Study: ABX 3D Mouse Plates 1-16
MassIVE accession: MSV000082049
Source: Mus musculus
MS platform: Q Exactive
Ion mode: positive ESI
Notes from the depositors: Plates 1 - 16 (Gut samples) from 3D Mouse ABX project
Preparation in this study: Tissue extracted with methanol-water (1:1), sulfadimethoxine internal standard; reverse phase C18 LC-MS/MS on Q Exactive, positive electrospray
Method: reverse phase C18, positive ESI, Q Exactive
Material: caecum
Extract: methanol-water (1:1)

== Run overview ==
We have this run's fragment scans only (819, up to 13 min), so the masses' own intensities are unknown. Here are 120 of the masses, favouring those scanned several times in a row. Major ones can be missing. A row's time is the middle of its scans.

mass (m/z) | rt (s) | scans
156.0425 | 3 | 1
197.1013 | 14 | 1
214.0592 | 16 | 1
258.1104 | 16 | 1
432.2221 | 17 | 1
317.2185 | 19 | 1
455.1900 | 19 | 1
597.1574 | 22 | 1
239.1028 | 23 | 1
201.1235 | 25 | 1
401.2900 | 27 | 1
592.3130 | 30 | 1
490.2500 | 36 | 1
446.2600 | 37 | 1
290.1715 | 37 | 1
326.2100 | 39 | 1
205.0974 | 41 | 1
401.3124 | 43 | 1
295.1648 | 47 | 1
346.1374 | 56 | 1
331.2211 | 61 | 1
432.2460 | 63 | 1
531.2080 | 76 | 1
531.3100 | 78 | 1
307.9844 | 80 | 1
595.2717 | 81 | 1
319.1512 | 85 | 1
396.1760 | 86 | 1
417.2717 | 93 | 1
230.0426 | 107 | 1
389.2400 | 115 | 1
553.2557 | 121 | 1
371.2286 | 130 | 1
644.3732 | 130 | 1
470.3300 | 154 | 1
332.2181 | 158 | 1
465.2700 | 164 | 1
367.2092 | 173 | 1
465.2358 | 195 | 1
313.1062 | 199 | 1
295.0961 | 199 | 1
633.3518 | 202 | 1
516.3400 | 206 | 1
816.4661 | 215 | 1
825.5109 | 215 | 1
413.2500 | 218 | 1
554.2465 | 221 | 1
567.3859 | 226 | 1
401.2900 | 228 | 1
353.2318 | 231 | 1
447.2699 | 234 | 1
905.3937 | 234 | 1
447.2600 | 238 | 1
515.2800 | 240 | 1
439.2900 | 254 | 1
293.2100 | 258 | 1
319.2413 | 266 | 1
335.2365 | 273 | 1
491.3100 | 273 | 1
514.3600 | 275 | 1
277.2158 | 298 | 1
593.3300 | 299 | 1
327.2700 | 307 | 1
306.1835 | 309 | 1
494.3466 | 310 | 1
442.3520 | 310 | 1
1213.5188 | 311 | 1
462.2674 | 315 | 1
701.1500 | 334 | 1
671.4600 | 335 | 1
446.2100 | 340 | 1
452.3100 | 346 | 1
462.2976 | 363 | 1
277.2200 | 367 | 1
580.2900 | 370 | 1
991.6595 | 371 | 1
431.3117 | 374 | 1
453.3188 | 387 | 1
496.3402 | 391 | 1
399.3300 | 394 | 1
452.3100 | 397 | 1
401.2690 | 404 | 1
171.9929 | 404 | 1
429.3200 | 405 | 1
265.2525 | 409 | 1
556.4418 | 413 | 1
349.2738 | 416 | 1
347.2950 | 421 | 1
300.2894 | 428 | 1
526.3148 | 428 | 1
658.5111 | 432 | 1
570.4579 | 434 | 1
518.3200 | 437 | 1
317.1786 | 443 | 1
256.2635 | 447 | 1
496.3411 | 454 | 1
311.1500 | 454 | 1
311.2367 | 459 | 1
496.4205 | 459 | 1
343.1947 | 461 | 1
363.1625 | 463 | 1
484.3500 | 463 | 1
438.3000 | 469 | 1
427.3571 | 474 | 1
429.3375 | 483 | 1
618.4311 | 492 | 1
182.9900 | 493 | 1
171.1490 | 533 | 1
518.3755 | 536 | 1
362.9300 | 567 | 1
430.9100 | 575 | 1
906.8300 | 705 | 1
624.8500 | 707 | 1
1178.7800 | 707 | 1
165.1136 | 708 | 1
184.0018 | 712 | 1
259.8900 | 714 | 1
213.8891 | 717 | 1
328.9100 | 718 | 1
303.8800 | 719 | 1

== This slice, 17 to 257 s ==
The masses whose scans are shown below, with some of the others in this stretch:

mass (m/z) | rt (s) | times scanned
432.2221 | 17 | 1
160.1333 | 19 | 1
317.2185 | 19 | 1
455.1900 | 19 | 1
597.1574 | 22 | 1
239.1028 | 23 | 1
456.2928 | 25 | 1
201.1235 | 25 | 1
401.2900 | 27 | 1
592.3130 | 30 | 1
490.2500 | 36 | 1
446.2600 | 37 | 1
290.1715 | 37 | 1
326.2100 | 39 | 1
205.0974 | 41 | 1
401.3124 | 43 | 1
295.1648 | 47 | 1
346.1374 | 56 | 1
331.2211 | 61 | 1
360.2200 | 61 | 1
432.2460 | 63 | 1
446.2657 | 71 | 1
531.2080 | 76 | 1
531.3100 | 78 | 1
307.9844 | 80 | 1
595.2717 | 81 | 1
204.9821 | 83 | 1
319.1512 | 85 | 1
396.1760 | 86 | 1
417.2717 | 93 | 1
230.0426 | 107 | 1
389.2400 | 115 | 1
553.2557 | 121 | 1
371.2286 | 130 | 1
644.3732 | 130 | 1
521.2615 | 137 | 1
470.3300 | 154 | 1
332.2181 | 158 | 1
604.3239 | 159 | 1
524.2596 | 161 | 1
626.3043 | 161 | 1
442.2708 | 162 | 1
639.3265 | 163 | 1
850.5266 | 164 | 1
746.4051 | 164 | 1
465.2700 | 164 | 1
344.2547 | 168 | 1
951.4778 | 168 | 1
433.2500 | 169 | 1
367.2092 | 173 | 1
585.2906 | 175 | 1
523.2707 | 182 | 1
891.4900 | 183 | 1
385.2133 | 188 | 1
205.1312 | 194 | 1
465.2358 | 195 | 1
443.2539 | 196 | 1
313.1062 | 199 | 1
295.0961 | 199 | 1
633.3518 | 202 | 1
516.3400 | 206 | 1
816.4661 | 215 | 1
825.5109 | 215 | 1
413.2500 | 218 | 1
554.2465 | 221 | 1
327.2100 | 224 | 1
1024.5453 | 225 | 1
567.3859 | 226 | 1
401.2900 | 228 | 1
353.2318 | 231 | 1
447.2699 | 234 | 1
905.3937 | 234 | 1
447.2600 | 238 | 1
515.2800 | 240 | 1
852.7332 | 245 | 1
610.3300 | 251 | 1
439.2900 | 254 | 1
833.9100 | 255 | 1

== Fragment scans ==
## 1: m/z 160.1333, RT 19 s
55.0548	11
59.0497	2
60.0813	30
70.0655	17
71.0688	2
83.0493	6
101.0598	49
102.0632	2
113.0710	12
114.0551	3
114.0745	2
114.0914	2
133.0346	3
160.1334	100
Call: The ion is C8H18NO2+. (p = 1.00).
Annotated peaks:
- 160.1334 = precursor
- 114.0914 = C6H12NO+ (loss of C2H6O)
- 101.0598 = C5H9O2+ (loss of C3H9N)
- 83.0493 = C5H7O+
- 70.0655 = C4H8N+ (loss of C4H10O2)
- 60.0813 = C3H10N+
- 55.0548 = C4H7+

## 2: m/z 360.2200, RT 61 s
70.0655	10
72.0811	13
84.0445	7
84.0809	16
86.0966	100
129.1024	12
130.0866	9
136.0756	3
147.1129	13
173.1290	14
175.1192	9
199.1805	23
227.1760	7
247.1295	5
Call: Low-mass fragments fit 147.1129 C6H15N2O2+, 130.0866 C6H12NO2+, 86.0966 C5H12N+, 84.0809 C5H10N+, 84.0445 C4H6NO+, 72.0811 C4H10N+, 70.0655 C4H8N+.

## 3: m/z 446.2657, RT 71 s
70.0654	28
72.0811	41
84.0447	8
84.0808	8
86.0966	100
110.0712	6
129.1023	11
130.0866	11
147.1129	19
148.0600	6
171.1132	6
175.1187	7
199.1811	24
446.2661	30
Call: Low-mass fragments fit 147.1129 C6H15N2O2+, 130.0866 C6H12NO2+, 110.0712 C5H8N3+, 86.0966 C5H12N+, 84.0808 C5H10N+, 84.0447 C4H6NO+, 72.0811 C4H10N+, 70.0654 C4H8N+. Ranked ion formulas (unconfirmed): C24H36N3O5+, score 0.17.

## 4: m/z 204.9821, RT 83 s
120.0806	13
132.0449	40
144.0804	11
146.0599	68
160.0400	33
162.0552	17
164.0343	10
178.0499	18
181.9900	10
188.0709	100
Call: No confident match or formula.

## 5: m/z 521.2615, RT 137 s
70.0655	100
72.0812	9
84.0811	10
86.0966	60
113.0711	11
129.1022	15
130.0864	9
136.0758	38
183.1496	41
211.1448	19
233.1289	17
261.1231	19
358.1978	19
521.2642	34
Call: Ion C25H37N4O8+, likely [M+H]+ of C25H36N4O8; structure open. (p = 0.91).
Annotated peaks:
- 521.2642 = precursor
- 358.1978 = C16H28N3O6+
- 261.1231 = C14H17N2O3+
- 233.1289 = C13H17N2O2+
- 211.1448 = C11H19N2O2+
- 183.1496 = C10H19N2O+
- 136.0758 = C8H10NO+
- 130.0864 = C6H12NO2+
- 129.1022 = C6H13N2O+
- 113.0711 = C5H9N2O+
- 86.0966 = C5H12N+
- 84.0811 = C5H10N+
- 72.0812 = C4H10N+
- 70.0655 = C4H8N+
Ranked candidates for C25H36N4O8 [M+H]+:
- 0.15 CCC(C)C(NC(=O)C1CCCN1C(=O)C(N)Cc1ccc(O)cc1)C(=O)NC(CCC(=O)O)C(=O)O (in silico)
- 0.05 CC(C)CC(NC(=O)C1CCCN1C(=O)C(N)Cc1ccc(O)cc1)C(=O)NC(CCC(=O)O)C(=O)O (in silico)
- 0.80 other

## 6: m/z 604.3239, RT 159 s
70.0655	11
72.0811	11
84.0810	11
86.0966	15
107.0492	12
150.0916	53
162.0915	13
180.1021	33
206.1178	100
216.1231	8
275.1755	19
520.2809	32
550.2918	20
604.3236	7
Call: Tentative composition C31H46N3O9+. (p = 0.59).
Annotated peaks:
- 604.3236 = precursor
- 550.2918 = C31H40N3O6+ (loss of 3 H2O)
- 520.2809 = C30H38N3O5+
- 275.1755 = C16H23N2O2+
- 216.1231 = C10H18NO4+
- 206.1178 = C12H16NO2+
- 180.1021 = C10H14NO2+
- 162.0915 = C10H12NO+
- 150.0916 = C9H12NO+
- 107.0492 = C7H7O+
- 86.0966 = C5H12N+
- 84.0810 = C5H10N+
- 72.0811 = C4H10N+
- 70.0655 = C4H8N+
Ranked candidates for C31H45N3O9 [M+H]+:
- 0.14 O=C(CCc1ccc(O)cc1)NCCCN(CCCCNCC(=O)C(O)C(O)C(O)CO)C(=O)CCc1ccc(O)cc1 (in silico)
- 0.86 other

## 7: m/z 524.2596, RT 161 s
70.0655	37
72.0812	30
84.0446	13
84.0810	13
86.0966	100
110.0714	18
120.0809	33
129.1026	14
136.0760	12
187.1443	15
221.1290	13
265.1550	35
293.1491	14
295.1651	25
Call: Tentative composition C25H38N3O9+. Another ion of the same compound would help confirm this. (p = 0.71).
Annotated peaks:
- 295.1651 = C15H23N2O4+
- 293.1491 = C15H21N2O4+
- 265.1550 = C14H21N2O3+
- 221.1290 = C12H17N2O2+
- 187.1443 = C9H19N2O2+
- 136.0760 = C8H10NO+
- 129.1026 = C6H13N2O+
- 120.0809 = C8H10N+
- 110.0714 = C5H8N3+
- 86.0966 = C5H12N+
- 84.0810 = C5H10N+
- 84.0446 = C4H6NO+
- 72.0812 = C4H10N+
- 70.0655 = C4H8N+

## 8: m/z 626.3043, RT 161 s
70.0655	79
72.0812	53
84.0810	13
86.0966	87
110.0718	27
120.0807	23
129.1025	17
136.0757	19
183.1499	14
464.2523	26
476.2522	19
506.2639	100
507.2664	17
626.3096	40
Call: Tentative composition C26H45N5NaO11+. Another ion of the same compound would help confirm this. (p = 0.56).
Annotated peaks:
- 506.2639 = C24H36N5O7+
- 183.1499 = C10H19N2O+
- 136.0757 = C8H10NO+
- 129.1025 = C6H13N2O+
- 120.0807 = C8H10N+
- 110.0718 = C5H8N3+
- 86.0966 = C5H12N+
- 84.0810 = C5H10N+
- 72.0812 = C4H10N+
- 70.0655 = C4H8N+

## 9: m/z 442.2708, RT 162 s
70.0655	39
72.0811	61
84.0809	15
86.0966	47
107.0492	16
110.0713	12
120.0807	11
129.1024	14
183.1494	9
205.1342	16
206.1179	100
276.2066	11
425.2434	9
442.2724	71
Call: Ion C25H36N3O4+, likely [M+H]+ of C25H35N3O4; structure open. (p = 0.83).
Annotated peaks:
- 442.2724 = precursor
- 425.2434 = C25H33N2O4+ (loss of NH3)
- 276.2066 = C16H26N3O+
- 206.1179 = C12H16NO2+
- 205.1342 = C12H17N2O+
- 183.1494 = C10H19N2O+
- 129.1024 = C6H13N2O+
- 120.0807 = C8H10N+
- 110.0713 = C5H8N3+
- 107.0492 = C7H7O+
- 86.0966 = C5H12N+
- 84.0809 = C5H10N+
- 72.0811 = C4H10N+
- 70.0655 = C4H8N+
Ranked candidates for C25H35N3O4 [M+H]+:
- 0.09 NCCCCN(CCCNC(=O)CCc1ccc(O)cc1)C(=O)CCc1ccc(O)cc1 (in silico)
- 0.05 O=C(CCc1ccc(O)cc1)NCCCCNCCCNC(=O)CCc1ccc(O)cc1 (in silico)
- 0.86 other

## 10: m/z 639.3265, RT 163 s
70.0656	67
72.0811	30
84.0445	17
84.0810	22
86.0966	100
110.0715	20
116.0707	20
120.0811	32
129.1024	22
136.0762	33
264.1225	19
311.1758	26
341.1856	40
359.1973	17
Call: Ion C30H47N4O11+, likely [M+H]+ of C30H46N4O11; structure open. This scan alone may not settle the call. (p = 0.77).
Annotated peaks:
- 359.1973 = C20H27N2O4+
- 341.1856 = C20H25N2O3+
- 311.1758 = C19H23N2O2+
- 264.1225 = C14H18NO4+
- 136.0762 = C8H10NO+
- 129.1024 = C6H13N2O+
- 120.0811 = C8H10N+
- 116.0707 = C5H10NO2+
- 110.0715 = C5H8N3+
- 86.0966 = C5H12N+
- 84.0810 = C5H10N+
- 84.0445 = C4H6NO+
- 72.0811 = C4H10N+
- 70.0656 = C4H8N+

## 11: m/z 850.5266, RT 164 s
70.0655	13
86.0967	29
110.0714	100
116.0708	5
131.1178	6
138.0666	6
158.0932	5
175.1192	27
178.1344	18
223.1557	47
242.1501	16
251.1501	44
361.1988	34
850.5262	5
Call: Low-mass fragments fit 116.0708 C5H10NO2+, 86.0967 C5H12N+, 70.0655 C4H8N+.

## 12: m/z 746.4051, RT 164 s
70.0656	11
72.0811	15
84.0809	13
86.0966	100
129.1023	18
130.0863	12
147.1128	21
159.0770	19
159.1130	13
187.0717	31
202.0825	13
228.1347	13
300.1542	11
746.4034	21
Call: Tentative composition C31H56N9O12+. (p = 0.58).
Annotated peaks:
- 746.4034 = precursor
- 228.1347 = C10H18N3O3+
- 202.0825 = C7H12N3O4+
- 187.0717 = C7H11N2O4+
- 159.1130 = C7H15N2O2+
- 159.0770 = C6H11N2O3+
- 147.1128 = C6H15N2O2+
- 130.0863 = C6H12NO2+
- 129.1023 = C6H13N2O+
- 86.0966 = C5H12N+
- 84.0809 = C5H10N+
- 72.0811 = C4H10N+
- 70.0656 = C4H8N+

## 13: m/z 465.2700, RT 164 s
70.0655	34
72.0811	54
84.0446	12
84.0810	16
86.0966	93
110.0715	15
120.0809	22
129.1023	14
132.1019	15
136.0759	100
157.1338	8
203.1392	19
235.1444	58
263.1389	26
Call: Tentative composition C23H37N4O6+. (p = 0.71).
Annotated peaks:
- 263.1389 = C14H19N2O3+
- 235.1444 = C13H19N2O2+
- 203.1392 = C9H19N2O3+
- 157.1338 = C8H17N2O+
- 136.0759 = C8H10NO+
- 132.1019 = C6H14NO2+
- 129.1023 = C6H13N2O+
- 120.0809 = C8H10N+
- 110.0715 = C5H8N3+
- 86.0966 = C5H12N+
- 84.0810 = C5H10N+
- 84.0446 = C4H6NO+
- 72.0811 = C4H10N+
- 70.0655 = C4H8N+

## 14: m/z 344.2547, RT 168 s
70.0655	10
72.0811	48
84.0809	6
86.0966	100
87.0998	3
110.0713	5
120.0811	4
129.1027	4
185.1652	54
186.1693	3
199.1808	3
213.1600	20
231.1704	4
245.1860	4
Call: Ion C17H34N3O4+, likely [M+H]+ of C17H33N3O4; structure open. (p = 0.99).
Annotated peaks:
- 245.1860 = C12H25N2O3+ (loss of C5H9NO)
- 213.1600 = C11H21N2O2+
- 185.1652 = C10H21N2O+
- 129.1027 = C6H13N2O+
- 120.0811 = C8H10N+
- 110.0713 = C5H8N3+
- 86.0966 = C5H12N+
- 84.0809 = C5H10N+
- 72.0811 = C4H10N+
- 70.0655 = C4H8N+
Ranked candidates for C17H33N3O4 [M+H]+:
- 0.06 Val-Ile-Ile, CCC(C)C(NC(=O)C(NC(=O)C(N)C(C)C)C(C)CC)C(=O)O
- 0.04 Val-Ile-Leu, CCC(C)C(NC(=O)C(N)C(C)C)C(=O)NC(CC(C)C)C(=O)O
- 0.03 Val-Leu-Ile, CCC(C)C(NC(=O)C(CC(C)C)NC(=O)C(N)C(C)C)C(=O)O
- 0.87 other

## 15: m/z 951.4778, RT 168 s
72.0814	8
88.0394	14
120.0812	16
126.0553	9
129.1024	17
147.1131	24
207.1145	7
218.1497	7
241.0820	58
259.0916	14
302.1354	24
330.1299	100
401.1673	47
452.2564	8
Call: Low-mass fragments fit 147.1131 C6H15N2O2+, 126.0553 C6H8NO2+, 120.0812 C8H10N+, 88.0394 C3H6NO2+, 72.0814 C4H10N+.

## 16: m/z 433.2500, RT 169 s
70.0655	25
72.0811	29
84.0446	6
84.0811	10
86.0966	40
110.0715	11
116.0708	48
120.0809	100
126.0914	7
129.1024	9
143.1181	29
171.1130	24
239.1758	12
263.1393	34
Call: Low-mass fragments fit 143.1181 C7H15N2O+, 120.0809 C8H10N+, 116.0708 C5H10NO2+, 86.0966 C5H12N+, 84.0811 C5H10N+, 84.0446 C4H6NO+, 72.0811 C4H10N+, 70.0655 C4H8N+. Ranked ion formulas (unconfirmed): C27H33N2O3+, score 0.13.

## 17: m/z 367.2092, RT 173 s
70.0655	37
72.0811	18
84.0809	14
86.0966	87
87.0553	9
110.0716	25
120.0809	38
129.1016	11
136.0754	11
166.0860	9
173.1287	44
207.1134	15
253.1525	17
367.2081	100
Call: Low-mass fragments fit 120.0809 C8H10N+, 87.0553 C3H7N2O+, 86.0966 C5H12N+, 84.0809 C5H10N+, 72.0811 C4H10N+, 70.0655 C4H8N+. Ranked ion formulas (unconfirmed): C16H27N6O4+, score 0.14.

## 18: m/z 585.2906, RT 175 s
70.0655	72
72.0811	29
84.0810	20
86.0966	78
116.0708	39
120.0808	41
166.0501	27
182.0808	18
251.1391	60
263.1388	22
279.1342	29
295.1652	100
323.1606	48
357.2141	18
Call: Tentative composition C25H41N6O10+. Another ion of the same compound would help confirm this. (p = 0.61).
Annotated peaks:
- 323.1606 = C16H23N2O5+
- 295.1652 = C15H23N2O4+
- 263.1388 = C14H19N2O3+
- 251.1391 = C13H19N2O3+
- 182.0808 = C9H12NO3+
- 166.0501 = C8H8NO3+
- 120.0808 = C8H10N+
- 116.0708 = C5H10NO2+
- 86.0966 = C5H12N+
- 84.0810 = C5H10N+
- 72.0811 = C4H10N+
- 70.0655 = C4H8N+

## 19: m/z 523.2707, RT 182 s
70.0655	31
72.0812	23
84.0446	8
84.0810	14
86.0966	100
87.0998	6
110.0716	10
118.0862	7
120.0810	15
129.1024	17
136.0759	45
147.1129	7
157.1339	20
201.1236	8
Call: Low-mass fragments fit 157.1339 C8H17N2O+, 147.1129 C6H15N2O2+, 120.0810 C8H10N+, 118.0862 C5H12NO2+, 86.0966 C5H12N+, 84.0810 C5H10N+, 84.0446 C4H6NO+, 72.0812 C4H10N+, 70.0655 C4H8N+.

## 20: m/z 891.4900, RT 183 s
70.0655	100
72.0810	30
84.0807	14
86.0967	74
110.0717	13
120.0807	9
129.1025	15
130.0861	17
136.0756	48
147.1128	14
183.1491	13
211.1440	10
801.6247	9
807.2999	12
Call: Low-mass fragments fit 147.1128 C6H15N2O2+, 129.1025 C6H13N2O+, 120.0807 C8H10N+, 86.0967 C5H12N+, 84.0807 C5H10N+, 72.0810 C4H10N+, 70.0655 C4H8N+.

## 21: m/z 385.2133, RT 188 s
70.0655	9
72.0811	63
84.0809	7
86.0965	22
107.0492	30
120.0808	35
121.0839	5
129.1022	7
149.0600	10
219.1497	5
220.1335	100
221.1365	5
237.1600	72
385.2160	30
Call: The ion is C22H29N2O4+. (p = 0.98).
Annotated peaks:
- 385.2160 = precursor
- 237.1600 = C13H21N2O2+
- 220.1335 = C13H18NO2+
- 219.1497 = C13H19N2O+
- 149.0600 = C9H9O2+
- 129.1022 = C6H13N2O+
- 120.0808 = C8H10N+
- 107.0492 = C7H7O+
- 86.0965 = C5H12N+
- 84.0809 = C5H10N+
- 72.0811 = C4H10N+
- 70.0655 = C4H8N+

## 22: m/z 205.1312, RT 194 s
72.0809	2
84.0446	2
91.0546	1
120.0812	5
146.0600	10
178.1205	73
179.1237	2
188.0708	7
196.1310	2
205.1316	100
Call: The ion is C10H18N2NaO+. (p = 0.94).
Annotated peaks:
- 205.1316 = precursor
- 178.1205 = C9H17NNaO+ (loss of HCN)
- 120.0812 = C8H10N+

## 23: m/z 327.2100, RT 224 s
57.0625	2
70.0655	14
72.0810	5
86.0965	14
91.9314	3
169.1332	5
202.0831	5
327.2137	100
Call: Low-mass fragments fit 86.0965 C5H12N+, 72.0810 C4H10N+, 70.0655 C4H8N+.

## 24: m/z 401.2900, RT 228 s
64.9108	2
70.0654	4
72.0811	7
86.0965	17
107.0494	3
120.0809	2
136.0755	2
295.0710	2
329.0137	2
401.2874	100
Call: Low-mass fragments fit 120.0809 C8H10N+, 107.0494 C7H7O+, 86.0965 C5H12N+, 72.0811 C4H10N+, 70.0654 C4H8N+. Ranked ion formulas (unconfirmed): C23H37N4O2+, score 0.08.

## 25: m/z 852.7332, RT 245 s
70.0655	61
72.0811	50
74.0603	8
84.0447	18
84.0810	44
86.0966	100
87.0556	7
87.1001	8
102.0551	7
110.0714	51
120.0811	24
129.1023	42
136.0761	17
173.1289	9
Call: Low-mass fragments fit 136.0761 C8H10NO+, 120.0811 C8H10N+, 102.0551 C4H8NO2+, 87.0556 C3H7N2O+, 86.0966 C5H12N+, 84.0810 C5H10N+, 84.0447 C4H6NO+, 74.0603 C3H8NO+, 72.0811 C4H10N+, 70.0655 C4H8N+.

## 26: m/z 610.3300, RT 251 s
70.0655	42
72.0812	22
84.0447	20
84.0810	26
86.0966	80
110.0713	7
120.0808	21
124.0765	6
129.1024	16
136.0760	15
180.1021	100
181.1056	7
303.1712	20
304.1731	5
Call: Low-mass fragments fit 136.0760 C8H10NO+, 124.0765 C7H10NO+, 120.0808 C8H10N+, 110.0713 C5H8N3+, 86.0966 C5H12N+, 84.0810 C5H10N+, 84.0447 C4H6NO+, 72.0812 C4H10N+, 70.0655 C4H8N+.

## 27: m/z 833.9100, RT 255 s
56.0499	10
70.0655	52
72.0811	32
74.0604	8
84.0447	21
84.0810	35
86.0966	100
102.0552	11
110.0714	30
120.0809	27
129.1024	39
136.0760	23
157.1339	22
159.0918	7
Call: Low-mass fragments fit 159.0918 C10H11N2+, 157.1339 C8H17N2O+, 136.0760 C8H10NO+, 120.0809 C8H10N+, 102.0552 C4H8NO2+, 86.0966 C5H12N+, 84.0810 C5H10N+, 84.0447 C4H6NO+, 74.0604 C3H8NO+, 72.0811 C4H10N+, 70.0655 C4H8N+, 56.0499 C3H6N+.

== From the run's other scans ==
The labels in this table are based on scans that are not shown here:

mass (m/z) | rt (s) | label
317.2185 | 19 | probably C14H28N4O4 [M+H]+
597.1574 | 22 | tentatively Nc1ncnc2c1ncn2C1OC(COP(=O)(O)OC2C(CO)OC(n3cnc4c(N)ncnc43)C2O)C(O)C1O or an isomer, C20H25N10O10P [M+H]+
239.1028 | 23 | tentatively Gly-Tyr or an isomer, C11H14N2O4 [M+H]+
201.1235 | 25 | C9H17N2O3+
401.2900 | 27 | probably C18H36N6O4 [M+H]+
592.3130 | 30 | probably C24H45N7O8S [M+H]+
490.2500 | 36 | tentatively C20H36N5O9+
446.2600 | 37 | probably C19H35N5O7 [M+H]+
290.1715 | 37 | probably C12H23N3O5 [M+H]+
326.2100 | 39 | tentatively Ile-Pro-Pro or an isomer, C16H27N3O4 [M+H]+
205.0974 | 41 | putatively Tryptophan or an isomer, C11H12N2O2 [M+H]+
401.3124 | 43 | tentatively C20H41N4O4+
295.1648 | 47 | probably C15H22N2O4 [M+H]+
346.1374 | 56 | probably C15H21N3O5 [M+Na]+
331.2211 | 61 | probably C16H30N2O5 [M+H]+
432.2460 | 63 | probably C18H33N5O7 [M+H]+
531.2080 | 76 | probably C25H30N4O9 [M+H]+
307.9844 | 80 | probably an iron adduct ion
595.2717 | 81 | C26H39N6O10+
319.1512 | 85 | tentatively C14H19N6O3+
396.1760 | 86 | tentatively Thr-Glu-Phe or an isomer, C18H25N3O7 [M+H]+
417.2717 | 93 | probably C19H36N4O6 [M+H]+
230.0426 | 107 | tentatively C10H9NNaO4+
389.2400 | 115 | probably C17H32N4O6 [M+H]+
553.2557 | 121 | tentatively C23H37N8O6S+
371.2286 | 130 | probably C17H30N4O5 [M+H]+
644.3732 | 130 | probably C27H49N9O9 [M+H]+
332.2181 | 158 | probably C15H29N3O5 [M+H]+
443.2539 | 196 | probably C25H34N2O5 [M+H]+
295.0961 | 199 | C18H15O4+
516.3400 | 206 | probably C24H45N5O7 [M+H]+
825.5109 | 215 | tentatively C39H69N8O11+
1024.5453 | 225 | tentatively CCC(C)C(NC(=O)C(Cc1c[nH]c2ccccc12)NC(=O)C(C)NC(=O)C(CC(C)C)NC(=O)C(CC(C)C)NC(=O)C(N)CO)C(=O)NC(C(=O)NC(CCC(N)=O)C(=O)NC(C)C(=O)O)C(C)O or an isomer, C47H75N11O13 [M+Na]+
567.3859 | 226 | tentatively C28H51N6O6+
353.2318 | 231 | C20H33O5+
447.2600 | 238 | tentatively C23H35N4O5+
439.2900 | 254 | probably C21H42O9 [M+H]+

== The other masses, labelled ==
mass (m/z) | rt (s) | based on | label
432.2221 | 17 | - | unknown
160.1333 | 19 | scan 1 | C8H18NO2+
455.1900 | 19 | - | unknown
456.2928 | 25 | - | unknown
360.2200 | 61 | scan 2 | unknown
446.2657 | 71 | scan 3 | unknown
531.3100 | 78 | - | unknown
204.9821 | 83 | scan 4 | unknown
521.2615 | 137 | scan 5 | probably C25H36N4O8 [M+H]+
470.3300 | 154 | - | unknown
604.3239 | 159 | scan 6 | tentatively C31H46N3O9+
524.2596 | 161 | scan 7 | tentatively C25H38N3O9+
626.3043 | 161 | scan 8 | tentatively C26H45N5NaO11+
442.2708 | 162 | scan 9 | probably C25H35N3O4 [M+H]+
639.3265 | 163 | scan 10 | probably C30H46N4O11 [M+H]+
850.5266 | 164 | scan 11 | unknown
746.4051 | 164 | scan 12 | tentatively C31H56N9O12+
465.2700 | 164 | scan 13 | tentatively C23H37N4O6+
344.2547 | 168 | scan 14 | probably C17H33N3O4 [M+H]+
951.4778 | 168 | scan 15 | unknown
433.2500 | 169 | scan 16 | unknown
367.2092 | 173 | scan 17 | unknown
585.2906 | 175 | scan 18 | tentatively C25H41N6O10+
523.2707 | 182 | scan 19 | unknown
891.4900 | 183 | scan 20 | unknown
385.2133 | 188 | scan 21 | C22H29N2O4+
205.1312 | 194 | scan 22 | C10H18N2NaO+
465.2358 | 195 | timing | probably [M+Na]+ of the molecule that gives 443.2539 (C25H34N2O5)
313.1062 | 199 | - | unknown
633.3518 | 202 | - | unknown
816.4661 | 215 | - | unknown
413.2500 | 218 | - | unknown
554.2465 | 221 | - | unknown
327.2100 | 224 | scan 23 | unknown
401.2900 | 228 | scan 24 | unknown
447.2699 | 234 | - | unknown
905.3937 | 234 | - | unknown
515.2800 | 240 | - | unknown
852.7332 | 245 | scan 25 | unknown
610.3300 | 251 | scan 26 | unknown
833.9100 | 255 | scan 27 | unknown

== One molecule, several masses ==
- At 196 s, 2 masses probably come from one molecule, C25H34N2O5: 443.2539 [M+H]+ and 465.2358 [M+Na]+.